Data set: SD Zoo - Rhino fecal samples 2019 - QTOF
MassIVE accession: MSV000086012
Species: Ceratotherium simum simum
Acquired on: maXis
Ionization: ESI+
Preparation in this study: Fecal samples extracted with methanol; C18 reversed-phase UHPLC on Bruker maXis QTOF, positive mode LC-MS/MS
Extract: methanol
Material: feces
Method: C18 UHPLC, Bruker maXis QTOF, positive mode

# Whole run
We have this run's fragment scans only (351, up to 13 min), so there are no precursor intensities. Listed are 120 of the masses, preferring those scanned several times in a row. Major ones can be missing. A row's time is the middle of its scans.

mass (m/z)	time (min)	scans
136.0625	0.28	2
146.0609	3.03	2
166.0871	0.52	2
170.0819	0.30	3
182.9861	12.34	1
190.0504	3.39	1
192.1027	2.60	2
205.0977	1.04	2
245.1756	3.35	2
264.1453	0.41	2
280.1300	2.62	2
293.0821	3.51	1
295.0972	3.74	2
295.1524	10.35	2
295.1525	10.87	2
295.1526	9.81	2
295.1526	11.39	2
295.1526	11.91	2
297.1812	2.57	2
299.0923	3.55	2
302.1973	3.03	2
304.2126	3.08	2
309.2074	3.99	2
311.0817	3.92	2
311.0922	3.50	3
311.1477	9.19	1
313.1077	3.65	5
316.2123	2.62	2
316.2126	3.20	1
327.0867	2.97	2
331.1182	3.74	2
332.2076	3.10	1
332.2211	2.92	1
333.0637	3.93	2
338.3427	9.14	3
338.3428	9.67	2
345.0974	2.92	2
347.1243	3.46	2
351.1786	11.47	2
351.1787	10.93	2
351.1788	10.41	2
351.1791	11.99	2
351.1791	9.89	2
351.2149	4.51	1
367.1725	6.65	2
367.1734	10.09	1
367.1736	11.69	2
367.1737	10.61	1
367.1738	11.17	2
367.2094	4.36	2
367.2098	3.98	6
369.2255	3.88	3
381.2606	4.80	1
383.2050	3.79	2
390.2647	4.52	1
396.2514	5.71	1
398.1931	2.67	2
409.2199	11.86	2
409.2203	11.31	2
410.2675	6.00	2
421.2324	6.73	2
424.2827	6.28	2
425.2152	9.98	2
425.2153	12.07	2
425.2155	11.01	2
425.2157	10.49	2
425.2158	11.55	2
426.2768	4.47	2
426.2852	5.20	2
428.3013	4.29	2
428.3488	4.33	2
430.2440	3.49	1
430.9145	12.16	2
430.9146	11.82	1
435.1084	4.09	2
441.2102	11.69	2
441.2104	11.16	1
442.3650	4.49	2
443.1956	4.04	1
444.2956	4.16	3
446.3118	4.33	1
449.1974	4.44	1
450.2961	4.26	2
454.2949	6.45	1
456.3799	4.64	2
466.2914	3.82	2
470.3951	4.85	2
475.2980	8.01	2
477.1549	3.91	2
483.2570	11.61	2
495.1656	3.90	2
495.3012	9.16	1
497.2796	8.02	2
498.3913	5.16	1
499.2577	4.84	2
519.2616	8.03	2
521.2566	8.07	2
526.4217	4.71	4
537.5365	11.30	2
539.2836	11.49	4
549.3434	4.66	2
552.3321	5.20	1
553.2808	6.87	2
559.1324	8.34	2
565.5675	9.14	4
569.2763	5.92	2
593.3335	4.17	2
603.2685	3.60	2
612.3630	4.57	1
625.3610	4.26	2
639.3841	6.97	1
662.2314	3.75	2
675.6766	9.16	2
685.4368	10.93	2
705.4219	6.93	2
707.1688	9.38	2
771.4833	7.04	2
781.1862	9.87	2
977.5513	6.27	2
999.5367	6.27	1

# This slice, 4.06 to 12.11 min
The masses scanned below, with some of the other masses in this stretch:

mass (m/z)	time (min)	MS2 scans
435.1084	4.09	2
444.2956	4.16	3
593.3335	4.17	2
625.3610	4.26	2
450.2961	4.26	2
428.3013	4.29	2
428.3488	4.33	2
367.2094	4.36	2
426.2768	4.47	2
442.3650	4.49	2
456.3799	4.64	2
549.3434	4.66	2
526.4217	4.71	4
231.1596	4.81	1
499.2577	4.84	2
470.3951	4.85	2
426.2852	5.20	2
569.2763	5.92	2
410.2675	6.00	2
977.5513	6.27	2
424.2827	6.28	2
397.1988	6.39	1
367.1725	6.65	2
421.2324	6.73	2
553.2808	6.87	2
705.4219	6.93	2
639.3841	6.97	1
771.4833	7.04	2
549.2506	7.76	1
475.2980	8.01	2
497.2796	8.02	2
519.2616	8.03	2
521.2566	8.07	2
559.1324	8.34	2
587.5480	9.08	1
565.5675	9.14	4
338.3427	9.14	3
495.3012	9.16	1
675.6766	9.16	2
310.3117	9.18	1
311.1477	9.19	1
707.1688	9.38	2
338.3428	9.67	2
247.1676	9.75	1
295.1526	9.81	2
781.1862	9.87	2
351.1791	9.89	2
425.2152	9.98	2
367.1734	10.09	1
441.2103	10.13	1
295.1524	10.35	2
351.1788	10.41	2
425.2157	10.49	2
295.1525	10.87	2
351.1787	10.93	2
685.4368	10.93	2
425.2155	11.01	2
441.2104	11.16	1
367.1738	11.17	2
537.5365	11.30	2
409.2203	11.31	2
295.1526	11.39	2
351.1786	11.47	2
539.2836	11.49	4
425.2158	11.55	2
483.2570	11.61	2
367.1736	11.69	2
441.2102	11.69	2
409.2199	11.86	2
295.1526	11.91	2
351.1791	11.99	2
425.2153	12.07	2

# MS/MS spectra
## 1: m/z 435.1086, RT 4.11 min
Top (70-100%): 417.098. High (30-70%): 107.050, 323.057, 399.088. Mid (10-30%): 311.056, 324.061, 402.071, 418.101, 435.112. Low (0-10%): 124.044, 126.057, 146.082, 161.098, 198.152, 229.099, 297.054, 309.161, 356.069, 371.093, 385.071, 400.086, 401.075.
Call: C24H19O8+; most likely C24H18O8 as [M+H]+. No structure assigned. Estimated probability 0.91.
Fragment ions: 435.112 C24H19O8+ (precursor); 417.098 C24H17O7+ (H2O lost); 399.088 C24H15O6+ (2 H2O lost); 385.071 C23H13O6+; 371.093 C23H15O5+ (CH2O2 + H2O lost); 323.057 C18H11O6+; 311.056 C17H11O6+; 107.050 C7H7O+

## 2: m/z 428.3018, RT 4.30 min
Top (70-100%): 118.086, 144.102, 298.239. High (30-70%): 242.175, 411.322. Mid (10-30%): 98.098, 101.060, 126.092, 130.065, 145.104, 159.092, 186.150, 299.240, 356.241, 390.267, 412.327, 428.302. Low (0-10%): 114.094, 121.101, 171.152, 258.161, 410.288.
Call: Best ion formula, uncertain: C23H42NO6+. Estimated probability 0.77.
Fragment ions: 428.302 C23H42NO6+ (precursor); 298.239 C17H32NO3+; 242.175 C13H24NO3+; 186.150 C10H20NO2+; 144.102 C7H14NO2+; 130.065 C9H8N+; 126.092 C7H12NO+; 121.101 C9H13+; 118.086 C5H12NO2+; 101.060 C5H9O2+; 98.098 C6H12N+

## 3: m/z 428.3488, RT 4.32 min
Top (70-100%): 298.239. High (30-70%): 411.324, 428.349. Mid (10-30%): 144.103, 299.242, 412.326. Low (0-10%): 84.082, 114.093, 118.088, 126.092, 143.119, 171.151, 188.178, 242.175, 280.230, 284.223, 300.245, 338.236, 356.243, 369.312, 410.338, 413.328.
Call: Best ion formula, uncertain: C23H46N3O4+. Estimated probability 0.82.
Ranked candidates for C23H45N3O4 [M+H]+: CC(=O)NCCCCNCCCNC(=O)CCCCCCCCCCCCC(=O)O (in silico) 0.18; something else 0.82
Fragment ions: 428.349 C23H46N3O4+ (precursor); 411.324 C23H43N2O4+ (NH3 lost); 298.239 C17H32NO3+; 280.230 C17H30NO2+; 188.178 C9H22N3O+; 171.151 C9H19N2O+; 144.103 C7H14NO2+; 126.092 C7H12NO+; 118.088 C5H12NO2+; 114.093 C6H12NO+

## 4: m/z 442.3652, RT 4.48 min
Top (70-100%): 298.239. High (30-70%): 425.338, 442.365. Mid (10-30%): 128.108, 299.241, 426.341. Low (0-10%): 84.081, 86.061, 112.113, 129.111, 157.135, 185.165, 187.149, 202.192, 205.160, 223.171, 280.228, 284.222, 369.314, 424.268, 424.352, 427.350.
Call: C24H48N3O4+; most likely C24H47N3O4 as [M+H]+. No structure assigned. Estimated probability 0.86. Class: Fatty Acyls.
Fragment ions: 442.365 C24H48N3O4+ (precursor); 425.338 C24H45N2O4+ (NH3 lost); 298.239 C17H32NO3+; 284.222 C16H30NO3+; 280.228 C17H30NO2+; 202.192 C10H24N3O+; 185.165 C10H21N2O+; 157.135 C8H17N2O+; 128.108 C7H14NO+

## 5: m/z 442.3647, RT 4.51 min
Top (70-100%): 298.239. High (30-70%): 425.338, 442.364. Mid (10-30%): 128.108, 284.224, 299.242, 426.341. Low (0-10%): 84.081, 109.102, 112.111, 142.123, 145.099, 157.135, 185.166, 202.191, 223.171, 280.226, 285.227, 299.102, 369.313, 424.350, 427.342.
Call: C24H48N3O4+; most likely C24H47N3O4 as [M+H]+. No structure assigned. Estimated probability 0.84. Class: Fatty Acyls.
Fragment ions: 442.364 C24H48N3O4+ (precursor); 425.338 C24H45N2O4+ (NH3 lost); 298.239 C17H32NO3+; 284.224 C16H30NO3+; 280.226 C12H30N3O4+; 223.171 C14H23O2+; 185.166 C10H21N2O+; 157.135 C8H17N2O+; 128.108 C7H14NO+

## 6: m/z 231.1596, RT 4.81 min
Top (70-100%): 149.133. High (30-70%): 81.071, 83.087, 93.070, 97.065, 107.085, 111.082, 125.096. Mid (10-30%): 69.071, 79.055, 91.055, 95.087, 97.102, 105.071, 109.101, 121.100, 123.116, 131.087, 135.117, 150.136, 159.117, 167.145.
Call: C12H23O4+; most likely C12H22O4 as [M+H]+. No structure assigned. Estimated probability 0.94. Class: Fatty Acyls.
Fragment ions: 167.145 C11H19O+ (CH2O2 + H2O lost); 149.133 C11H17+; 135.117 C10H15+; 131.087 C10H11+; 125.096 C8H13O+; 111.082 C7H11O+; 109.101 C8H13+; 107.085 C8H11+; 105.071 C8H9+; 97.102 C7H13+; 97.065 C6H9O+; 95.087 C7H11+; 93.070 C7H9+; 91.055 C7H7+; 81.071 C6H9+; 79.055 C6H7+; 69.071 C5H9+

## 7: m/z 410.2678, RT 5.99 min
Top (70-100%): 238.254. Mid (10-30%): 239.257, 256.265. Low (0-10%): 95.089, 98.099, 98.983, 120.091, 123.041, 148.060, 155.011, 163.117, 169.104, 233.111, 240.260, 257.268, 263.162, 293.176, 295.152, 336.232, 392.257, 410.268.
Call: C19H41NO6P+; most likely C19H40NO6P as [M+H]+. No structure assigned. This scan alone may not settle the call. Estimated probability 0.75.
Fragment ions: 410.268 C19H41NO6P+ (precursor); 392.257 C19H39NO5P+ (H2O lost); 336.232 C16H35NO4P+ (C3H6O2 lost); 256.265 C16H34NO+; 238.254 C16H32N+

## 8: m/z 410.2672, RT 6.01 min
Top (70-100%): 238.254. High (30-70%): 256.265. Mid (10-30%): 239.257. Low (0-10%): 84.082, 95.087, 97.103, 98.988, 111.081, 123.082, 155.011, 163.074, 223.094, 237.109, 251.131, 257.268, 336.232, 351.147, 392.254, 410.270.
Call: [M+H]+ of LPE O-14:1, C19H40NO6P. Estimated probability 0.93.
Fragment ions: 410.270 C19H41NO6P+ (precursor); 336.232 C16H35NO4P+ (C3H6O2 lost); 256.265 C16H34NO+; 238.254 C16H32N+; 155.011 C3H8O5P+; 84.082 C5H10N+

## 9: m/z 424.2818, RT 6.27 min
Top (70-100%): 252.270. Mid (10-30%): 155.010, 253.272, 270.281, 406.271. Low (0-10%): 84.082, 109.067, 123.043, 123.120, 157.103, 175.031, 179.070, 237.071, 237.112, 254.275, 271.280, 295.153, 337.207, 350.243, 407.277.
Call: Best ion formula, uncertain: C20H43NO6P+. This scan alone may not settle the call. Estimated probability 0.77.
Fragment ions: 270.281 C17H36NO+; 252.270 C17H34N+

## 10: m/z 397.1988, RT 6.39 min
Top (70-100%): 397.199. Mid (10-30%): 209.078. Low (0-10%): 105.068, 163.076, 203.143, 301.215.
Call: Best ion formula, uncertain: C22H30NaO5+.

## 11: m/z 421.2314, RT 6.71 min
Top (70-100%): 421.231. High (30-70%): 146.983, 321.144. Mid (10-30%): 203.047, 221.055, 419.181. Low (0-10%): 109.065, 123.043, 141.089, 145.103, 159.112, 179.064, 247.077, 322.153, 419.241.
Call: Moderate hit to Tri(butoxyethyl)phosphate, CCCCOCCOP(=O)(OCCOCCCC)OCCOCCCC; C18H39O7P as [M+Na]+. The formula is firmer than the structure. Belongs to Organic acids and derivatives > Organic phosphoric acids and derivatives.
Fragment ions: 421.231 C18H39NaO7P+ (precursor); 321.144 C12H27NaO6P+; 221.055 C6H15NaO5P+; 146.983 C2H5NaO4P+; 141.089 C6H14NaO2+

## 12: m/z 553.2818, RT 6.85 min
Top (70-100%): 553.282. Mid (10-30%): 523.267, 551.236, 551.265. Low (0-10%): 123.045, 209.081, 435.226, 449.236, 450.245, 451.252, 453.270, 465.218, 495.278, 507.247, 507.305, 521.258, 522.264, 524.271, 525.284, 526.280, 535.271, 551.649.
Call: Best ion formula, uncertain: C30H42NaO8+. This scan alone may not settle the call.

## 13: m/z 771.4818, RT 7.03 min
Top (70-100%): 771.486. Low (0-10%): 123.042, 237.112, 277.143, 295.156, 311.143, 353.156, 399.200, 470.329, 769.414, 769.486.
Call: Best ion formula, uncertain: C46H68NaO8+. Estimated probability 0.51.
Fragment ions: 771.486 C46H68NaO8+ (precursor); 470.329 C26H46O7+•; 353.156 C25H21O2+; 311.143 C21H20NaO+; 295.156 C16H23O5+; 277.143 C14H22NaO4+; 237.112 C11H18NaO4+; 123.042 C5H8NaO2+

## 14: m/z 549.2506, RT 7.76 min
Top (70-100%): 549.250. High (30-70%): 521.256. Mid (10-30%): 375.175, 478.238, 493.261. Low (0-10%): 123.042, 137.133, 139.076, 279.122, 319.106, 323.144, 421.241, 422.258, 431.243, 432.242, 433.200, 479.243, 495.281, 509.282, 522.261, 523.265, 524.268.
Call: Mass differences fit CO to 521.256. Small ions: 137.133 C10H17+. No formula scored well. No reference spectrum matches.

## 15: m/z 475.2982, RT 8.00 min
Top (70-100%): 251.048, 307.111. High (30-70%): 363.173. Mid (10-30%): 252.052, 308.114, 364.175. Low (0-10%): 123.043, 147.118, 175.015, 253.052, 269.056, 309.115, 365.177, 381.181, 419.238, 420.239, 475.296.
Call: C28H44O4P+; most likely C28H43O4P as [M+H]+. No structure assigned. Estimated probability 0.90. Class: Organic phosphoric acids and derivatives.
Fragment ions: 475.296 C28H44O4P+ (precursor); 363.173 C20H28O4P+; 307.111 C16H20O4P+; 251.048 C12H12O4P+

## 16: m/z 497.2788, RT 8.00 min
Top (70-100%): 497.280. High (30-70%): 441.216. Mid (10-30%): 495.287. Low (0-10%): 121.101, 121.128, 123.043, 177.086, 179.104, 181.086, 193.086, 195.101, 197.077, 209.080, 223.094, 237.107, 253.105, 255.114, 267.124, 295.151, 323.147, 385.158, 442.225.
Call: Elutes with scan 15, and together they fit one molecule, C28H43O4P, as [M+H]+ there and [M+Na]+ here. Without that clue: Best ion formula, uncertain: C24H41N4O5S+. This scan alone may not settle the call.

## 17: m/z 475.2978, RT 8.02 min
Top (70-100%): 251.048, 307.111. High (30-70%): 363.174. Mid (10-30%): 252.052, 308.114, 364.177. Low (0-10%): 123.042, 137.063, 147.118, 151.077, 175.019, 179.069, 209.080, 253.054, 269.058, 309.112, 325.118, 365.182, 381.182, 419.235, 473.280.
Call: C28H44O4P+; most likely C28H43O4P as [M+H]+. No structure assigned. Estimated probability 0.90. Class: Organic phosphoric acids and derivatives.
Fragment ions: 419.235 C24H36O4P+ (C4H8 lost); 363.174 C20H28O4P+; 307.111 C16H20O4P+; 251.048 C12H12O4P+

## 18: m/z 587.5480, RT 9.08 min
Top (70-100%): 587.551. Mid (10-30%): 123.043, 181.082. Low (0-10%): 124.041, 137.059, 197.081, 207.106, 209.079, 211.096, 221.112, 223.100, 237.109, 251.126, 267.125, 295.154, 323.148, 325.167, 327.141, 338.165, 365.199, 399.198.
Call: Best ion formula, uncertain: C36H72N2NaO2+. Another ion of the same compound would help confirm this.

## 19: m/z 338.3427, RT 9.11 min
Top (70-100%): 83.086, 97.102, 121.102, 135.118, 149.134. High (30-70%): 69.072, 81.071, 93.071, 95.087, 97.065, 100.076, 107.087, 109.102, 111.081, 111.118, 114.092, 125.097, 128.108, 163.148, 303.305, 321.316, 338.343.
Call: Composition C22H44NO+; not identified further. Estimated probability 1.00. Class: Fatty Acyls.
Fragment ions: 338.343 C22H44NO+ (precursor); 321.316 C22H41O+ (NH3 lost); 303.305 C22H39+ (H2O + NH3 lost); 149.134 C11H17+; 135.118 C10H15+; 128.108 C7H14NO+; 125.097 C8H13O+; 121.102 C9H13+; 114.092 C6H12NO+; 111.118 C8H15+; 111.081 C7H11O+; 109.102 C8H13+; 107.087 C8H11+; 100.076 C5H10NO+; 97.102 C7H13+; 97.065 C6H9O+; 95.087 C7H11+; 93.071 C7H9+; 83.086 C6H11+; 81.071 C6H9+

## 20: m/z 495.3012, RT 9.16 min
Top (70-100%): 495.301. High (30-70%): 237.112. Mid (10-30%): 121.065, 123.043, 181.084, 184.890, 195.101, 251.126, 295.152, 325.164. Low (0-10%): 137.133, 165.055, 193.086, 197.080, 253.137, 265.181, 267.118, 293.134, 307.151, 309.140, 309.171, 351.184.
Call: Small ions: 137.133 C10H17+. No formula scored well. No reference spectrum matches.

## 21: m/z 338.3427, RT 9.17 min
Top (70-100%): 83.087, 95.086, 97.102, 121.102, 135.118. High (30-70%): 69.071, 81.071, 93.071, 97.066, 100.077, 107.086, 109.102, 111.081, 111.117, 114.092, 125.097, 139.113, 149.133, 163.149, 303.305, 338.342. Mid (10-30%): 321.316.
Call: Composition C22H44NO+; not identified further. Estimated probability 1.00. Class: Fatty Acyls.
Fragment ions: 338.342 C22H44NO+ (precursor); 321.316 C22H41O+ (NH3 lost); 303.305 C22H39+ (H2O + NH3 lost); 163.149 C12H19+; 149.133 C11H17+; 139.113 C9H15O+; 135.118 C10H15+; 125.097 C8H13O+; 121.102 C9H13+; 114.092 C6H12NO+; 111.117 C8H15+; 111.081 C7H11O+; 109.102 C8H13+; 107.086 C8H11+; 100.077 C5H10NO+; 97.102 C7H13+; 97.066 C6H9O+; 95.086 C7H11+; 93.071 C7H9+; 83.087 C6H11+; 81.071 C6H9+; 69.071 C5H9+

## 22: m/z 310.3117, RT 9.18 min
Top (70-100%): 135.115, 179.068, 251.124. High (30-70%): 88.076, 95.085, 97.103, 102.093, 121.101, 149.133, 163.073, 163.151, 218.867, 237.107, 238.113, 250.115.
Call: Best ion formula, uncertain: C20H40NO+. This scan alone may not settle the call. Much of the strong signal is not assigned to this ion.

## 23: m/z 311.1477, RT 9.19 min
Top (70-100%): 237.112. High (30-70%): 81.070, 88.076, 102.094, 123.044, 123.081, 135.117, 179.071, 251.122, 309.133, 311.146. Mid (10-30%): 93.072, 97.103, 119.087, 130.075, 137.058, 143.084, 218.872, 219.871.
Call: Small ions: 135.117 C10H15+, 119.087 C9H11+, 88.076 C4H10NO+, 81.070 C6H9+. No formula scored well. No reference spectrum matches.

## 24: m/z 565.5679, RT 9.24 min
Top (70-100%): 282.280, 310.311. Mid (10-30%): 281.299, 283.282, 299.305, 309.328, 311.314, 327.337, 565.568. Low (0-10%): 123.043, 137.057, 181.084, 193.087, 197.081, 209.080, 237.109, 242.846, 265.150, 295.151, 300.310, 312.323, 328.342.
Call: Best ion formula, uncertain: C36H73N2O2+. This scan alone may not settle the call. Estimated probability 0.79.
Ranked candidates for C36H72N2O2 [M+H]+: N-[2-(hexadecanoylamino)ethyl]octadecanamide, CCCCCCCCCCCCCCCCCC(=O)NCCNC(=O)CCCCCCCCCCCCCCC 0.14; N-[4-(hexadecanoylamino)butyl]hexadecanamide, CCCCCCCCCCCCCCCC(=O)NCCCCNC(=O)CCCCCCCCCCCCCCC 0.10; something else 0.76
Fragment ions: 565.568 C36H73N2O2+ (precursor); 310.311 C20H40NO+; 309.328 C20H41N2+; 282.280 C18H36NO+

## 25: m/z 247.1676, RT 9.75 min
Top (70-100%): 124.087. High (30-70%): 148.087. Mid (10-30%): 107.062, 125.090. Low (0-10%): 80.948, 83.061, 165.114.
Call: Best ion formula, uncertain: C12H19N6+. Estimated probability 0.74.
Fragment ions: 165.114 C8H13N4+ (C4H6N2 lost); 148.087 C8H10N3+ (C4H9N3 lost); 124.087 C6H10N3+; 107.062 C6H7N2+

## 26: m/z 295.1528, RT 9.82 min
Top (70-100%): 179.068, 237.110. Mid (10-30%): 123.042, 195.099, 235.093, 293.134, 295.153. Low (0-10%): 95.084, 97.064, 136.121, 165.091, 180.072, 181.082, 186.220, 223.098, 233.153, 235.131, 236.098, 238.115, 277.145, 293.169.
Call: Best ion formula, uncertain: C14H24NaO5+. Another ion of the same compound would help confirm this.

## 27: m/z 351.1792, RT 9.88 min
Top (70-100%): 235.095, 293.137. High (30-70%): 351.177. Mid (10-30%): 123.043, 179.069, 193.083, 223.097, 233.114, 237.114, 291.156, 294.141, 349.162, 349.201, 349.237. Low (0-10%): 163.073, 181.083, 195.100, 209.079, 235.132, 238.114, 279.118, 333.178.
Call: C17H28NaO6+; most likely C17H28O6 as [M+Na]+. No structure assigned. Estimated probability 0.82.
Fragment ions: 351.177 C17H28NaO6+ (precursor); 293.137 C14H22NaO5+ (C3H6O lost); 237.114 C13H17O4+; 235.132 C12H20NaO3+; 235.095 C11H16NaO4+; 223.097 C12H15O4+; 209.079 C9H14NaO4+; 195.100 C9H16NaO3+; 179.069 C8H12NaO3+; 163.073 C8H12NaO2+; 123.043 C5H8NaO2+

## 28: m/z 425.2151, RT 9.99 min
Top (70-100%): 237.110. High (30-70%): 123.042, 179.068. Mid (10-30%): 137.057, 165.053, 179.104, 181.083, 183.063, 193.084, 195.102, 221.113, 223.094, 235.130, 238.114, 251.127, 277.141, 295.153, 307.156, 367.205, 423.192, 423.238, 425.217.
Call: Best ion formula, uncertain: C20H34NaO8+. This spectrum alone may not be enough to confirm it.

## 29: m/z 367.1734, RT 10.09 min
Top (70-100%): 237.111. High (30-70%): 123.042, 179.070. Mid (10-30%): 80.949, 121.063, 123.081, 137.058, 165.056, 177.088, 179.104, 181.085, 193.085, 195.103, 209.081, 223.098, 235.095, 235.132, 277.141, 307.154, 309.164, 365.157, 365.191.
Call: C17H28NaO7+; most likely C17H28O7 as [M+Na]+. No structure assigned. This scan alone may not settle the call. Estimated probability 0.78.
Fragment ions: 307.154 C15H24NaO5+ (C2H4O2 lost); 237.111 C11H18NaO4+; 235.132 C12H20NaO3+; 235.095 C11H16NaO4+; 223.098 C12H15O4+; 209.081 C9H14NaO4+; 195.103 C11H15O3+; 193.085 C9H14NaO3+; 181.085 C8H14NaO3+; 179.070 C8H12NaO3+; 165.056 C9H9O3+; 137.058 C6H10NaO2+; 123.081 C8H11O+; 123.042 C5H8NaO2+; 121.063 C6H10NaO+

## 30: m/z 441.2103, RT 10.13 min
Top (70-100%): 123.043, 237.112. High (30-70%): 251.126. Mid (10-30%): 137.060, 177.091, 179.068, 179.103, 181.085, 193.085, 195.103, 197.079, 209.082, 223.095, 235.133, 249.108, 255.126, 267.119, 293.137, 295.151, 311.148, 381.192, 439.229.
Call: C20H34NaO9+; most likely C20H34O9 as [M+Na]+. No structure assigned. This scan alone may not settle the call. Estimated probability 0.81.
Fragment ions: 381.192 C18H30NaO7+ (C2H4O2 lost); 311.148 C14H24NaO6+; 293.137 C14H22NaO5+; 237.112 C11H18NaO4+; 235.133 C12H20NaO3+; 223.095 C10H16NaO4+; 209.082 C11H13O4+; 197.079 C8H14NaO4+; 195.103 C11H15O3+; 193.085 C9H14NaO3+; 181.085 C8H14NaO3+; 137.060 C8H9O2+; 123.043 C5H8NaO2+

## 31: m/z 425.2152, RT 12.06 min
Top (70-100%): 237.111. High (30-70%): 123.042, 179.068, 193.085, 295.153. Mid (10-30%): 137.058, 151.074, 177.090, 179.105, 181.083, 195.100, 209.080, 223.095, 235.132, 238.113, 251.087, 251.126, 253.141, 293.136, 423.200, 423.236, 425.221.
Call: C20H34NaO8+; most likely C20H34O8 as [M+Na]+. No structure assigned. Estimated probability 0.90.
Fragment ions: 425.221 C20H34NaO8+ (precursor); 295.153 C14H24NaO5+; 251.126 C12H20NaO4+; 237.111 C11H18NaO4+; 235.132 C12H20NaO3+; 223.095 C10H16NaO4+; 209.080 C9H14NaO4+; 195.100 C9H16NaO3+; 193.085 C9H14NaO3+; 179.105 C9H16NaO2+; 179.068 C8H12NaO3+; 177.090 C9H14NaO2+; 151.074 C7H12NaO2+; 137.058 C6H10NaO2+; 123.042 C5H8NaO2+

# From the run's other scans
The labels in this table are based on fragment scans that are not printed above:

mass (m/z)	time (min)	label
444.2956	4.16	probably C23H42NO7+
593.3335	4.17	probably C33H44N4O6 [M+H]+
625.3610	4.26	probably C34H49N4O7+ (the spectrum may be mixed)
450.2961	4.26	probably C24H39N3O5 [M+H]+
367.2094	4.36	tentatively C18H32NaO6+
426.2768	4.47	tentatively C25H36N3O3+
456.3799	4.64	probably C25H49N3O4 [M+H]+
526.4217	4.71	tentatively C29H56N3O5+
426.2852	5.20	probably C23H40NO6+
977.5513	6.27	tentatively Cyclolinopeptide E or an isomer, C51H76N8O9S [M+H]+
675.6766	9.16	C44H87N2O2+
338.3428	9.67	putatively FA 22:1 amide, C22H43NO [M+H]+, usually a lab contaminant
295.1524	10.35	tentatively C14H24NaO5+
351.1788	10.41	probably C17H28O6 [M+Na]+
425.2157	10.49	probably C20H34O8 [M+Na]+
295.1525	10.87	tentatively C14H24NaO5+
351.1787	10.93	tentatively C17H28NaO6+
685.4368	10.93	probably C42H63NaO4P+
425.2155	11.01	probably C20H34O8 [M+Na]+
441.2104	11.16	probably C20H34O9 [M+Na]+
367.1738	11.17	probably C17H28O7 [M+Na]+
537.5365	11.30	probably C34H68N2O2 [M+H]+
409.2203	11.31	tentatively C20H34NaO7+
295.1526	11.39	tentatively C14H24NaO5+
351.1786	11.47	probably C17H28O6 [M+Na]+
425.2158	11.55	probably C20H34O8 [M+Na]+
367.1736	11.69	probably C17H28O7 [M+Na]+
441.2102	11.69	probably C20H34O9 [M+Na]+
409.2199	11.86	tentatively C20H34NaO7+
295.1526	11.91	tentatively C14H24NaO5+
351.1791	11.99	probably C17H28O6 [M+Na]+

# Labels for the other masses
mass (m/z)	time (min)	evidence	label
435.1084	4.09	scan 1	probably C24H18O8 [M+H]+
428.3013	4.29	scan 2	tentatively C23H42NO6+
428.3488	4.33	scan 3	tentatively C23H46N3O4+
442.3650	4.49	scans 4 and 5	probably C24H47N3O4 [M+H]+
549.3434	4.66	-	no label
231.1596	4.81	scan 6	probably C12H22O4 [M+H]+
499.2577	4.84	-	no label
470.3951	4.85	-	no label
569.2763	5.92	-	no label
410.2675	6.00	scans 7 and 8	LPE O-14:1, C19H40NO6P [M+H]+
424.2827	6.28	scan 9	tentatively C20H43NO6P+
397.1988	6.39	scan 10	tentatively C22H30NaO5+
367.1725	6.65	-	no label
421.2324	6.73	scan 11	tentatively Tri(butoxyethyl)phosphate or an isomer, C18H39O7P [M+Na]+, usually a lab contaminant
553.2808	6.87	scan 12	tentatively C30H42NaO8+
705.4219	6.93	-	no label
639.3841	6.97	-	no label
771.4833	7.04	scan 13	tentatively C46H68NaO8+
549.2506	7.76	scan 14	no label
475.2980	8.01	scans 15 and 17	probably C28H43O4P [M+H]+
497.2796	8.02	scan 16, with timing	tentatively C24H41N4O5S+, though it may just be [M+Na]+ of the molecule that gives 475.2980 (C28H43O4P)
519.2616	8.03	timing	probably [M+2Na-H]+ of the molecule that gives 475.2980 (C28H43O4P)
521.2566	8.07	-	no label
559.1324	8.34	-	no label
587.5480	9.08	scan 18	tentatively C36H72N2NaO2+
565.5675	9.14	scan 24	tentatively C36H73N2O2+
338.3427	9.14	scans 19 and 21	C22H44NO+
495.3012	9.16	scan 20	no label
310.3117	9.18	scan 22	tentatively C20H40NO+ (the spectrum may be mixed)
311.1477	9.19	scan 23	no label
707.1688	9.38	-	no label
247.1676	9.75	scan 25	tentatively C12H19N6+
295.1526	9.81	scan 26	tentatively C14H24NaO5+
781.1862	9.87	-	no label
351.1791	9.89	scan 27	probably C17H28O6 [M+Na]+
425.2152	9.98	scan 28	tentatively C20H34NaO8+
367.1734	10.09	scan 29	probably C17H28O7 [M+Na]+
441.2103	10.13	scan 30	probably C20H34O9 [M+Na]+
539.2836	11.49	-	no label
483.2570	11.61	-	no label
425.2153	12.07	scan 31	probably C20H34O8 [M+Na]+

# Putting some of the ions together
- At 8.01 min, 2 masses probably come from one molecule, C28H43O4P: 475.2980 [M+H]+ and 519.2616 [M+2Na-H]+.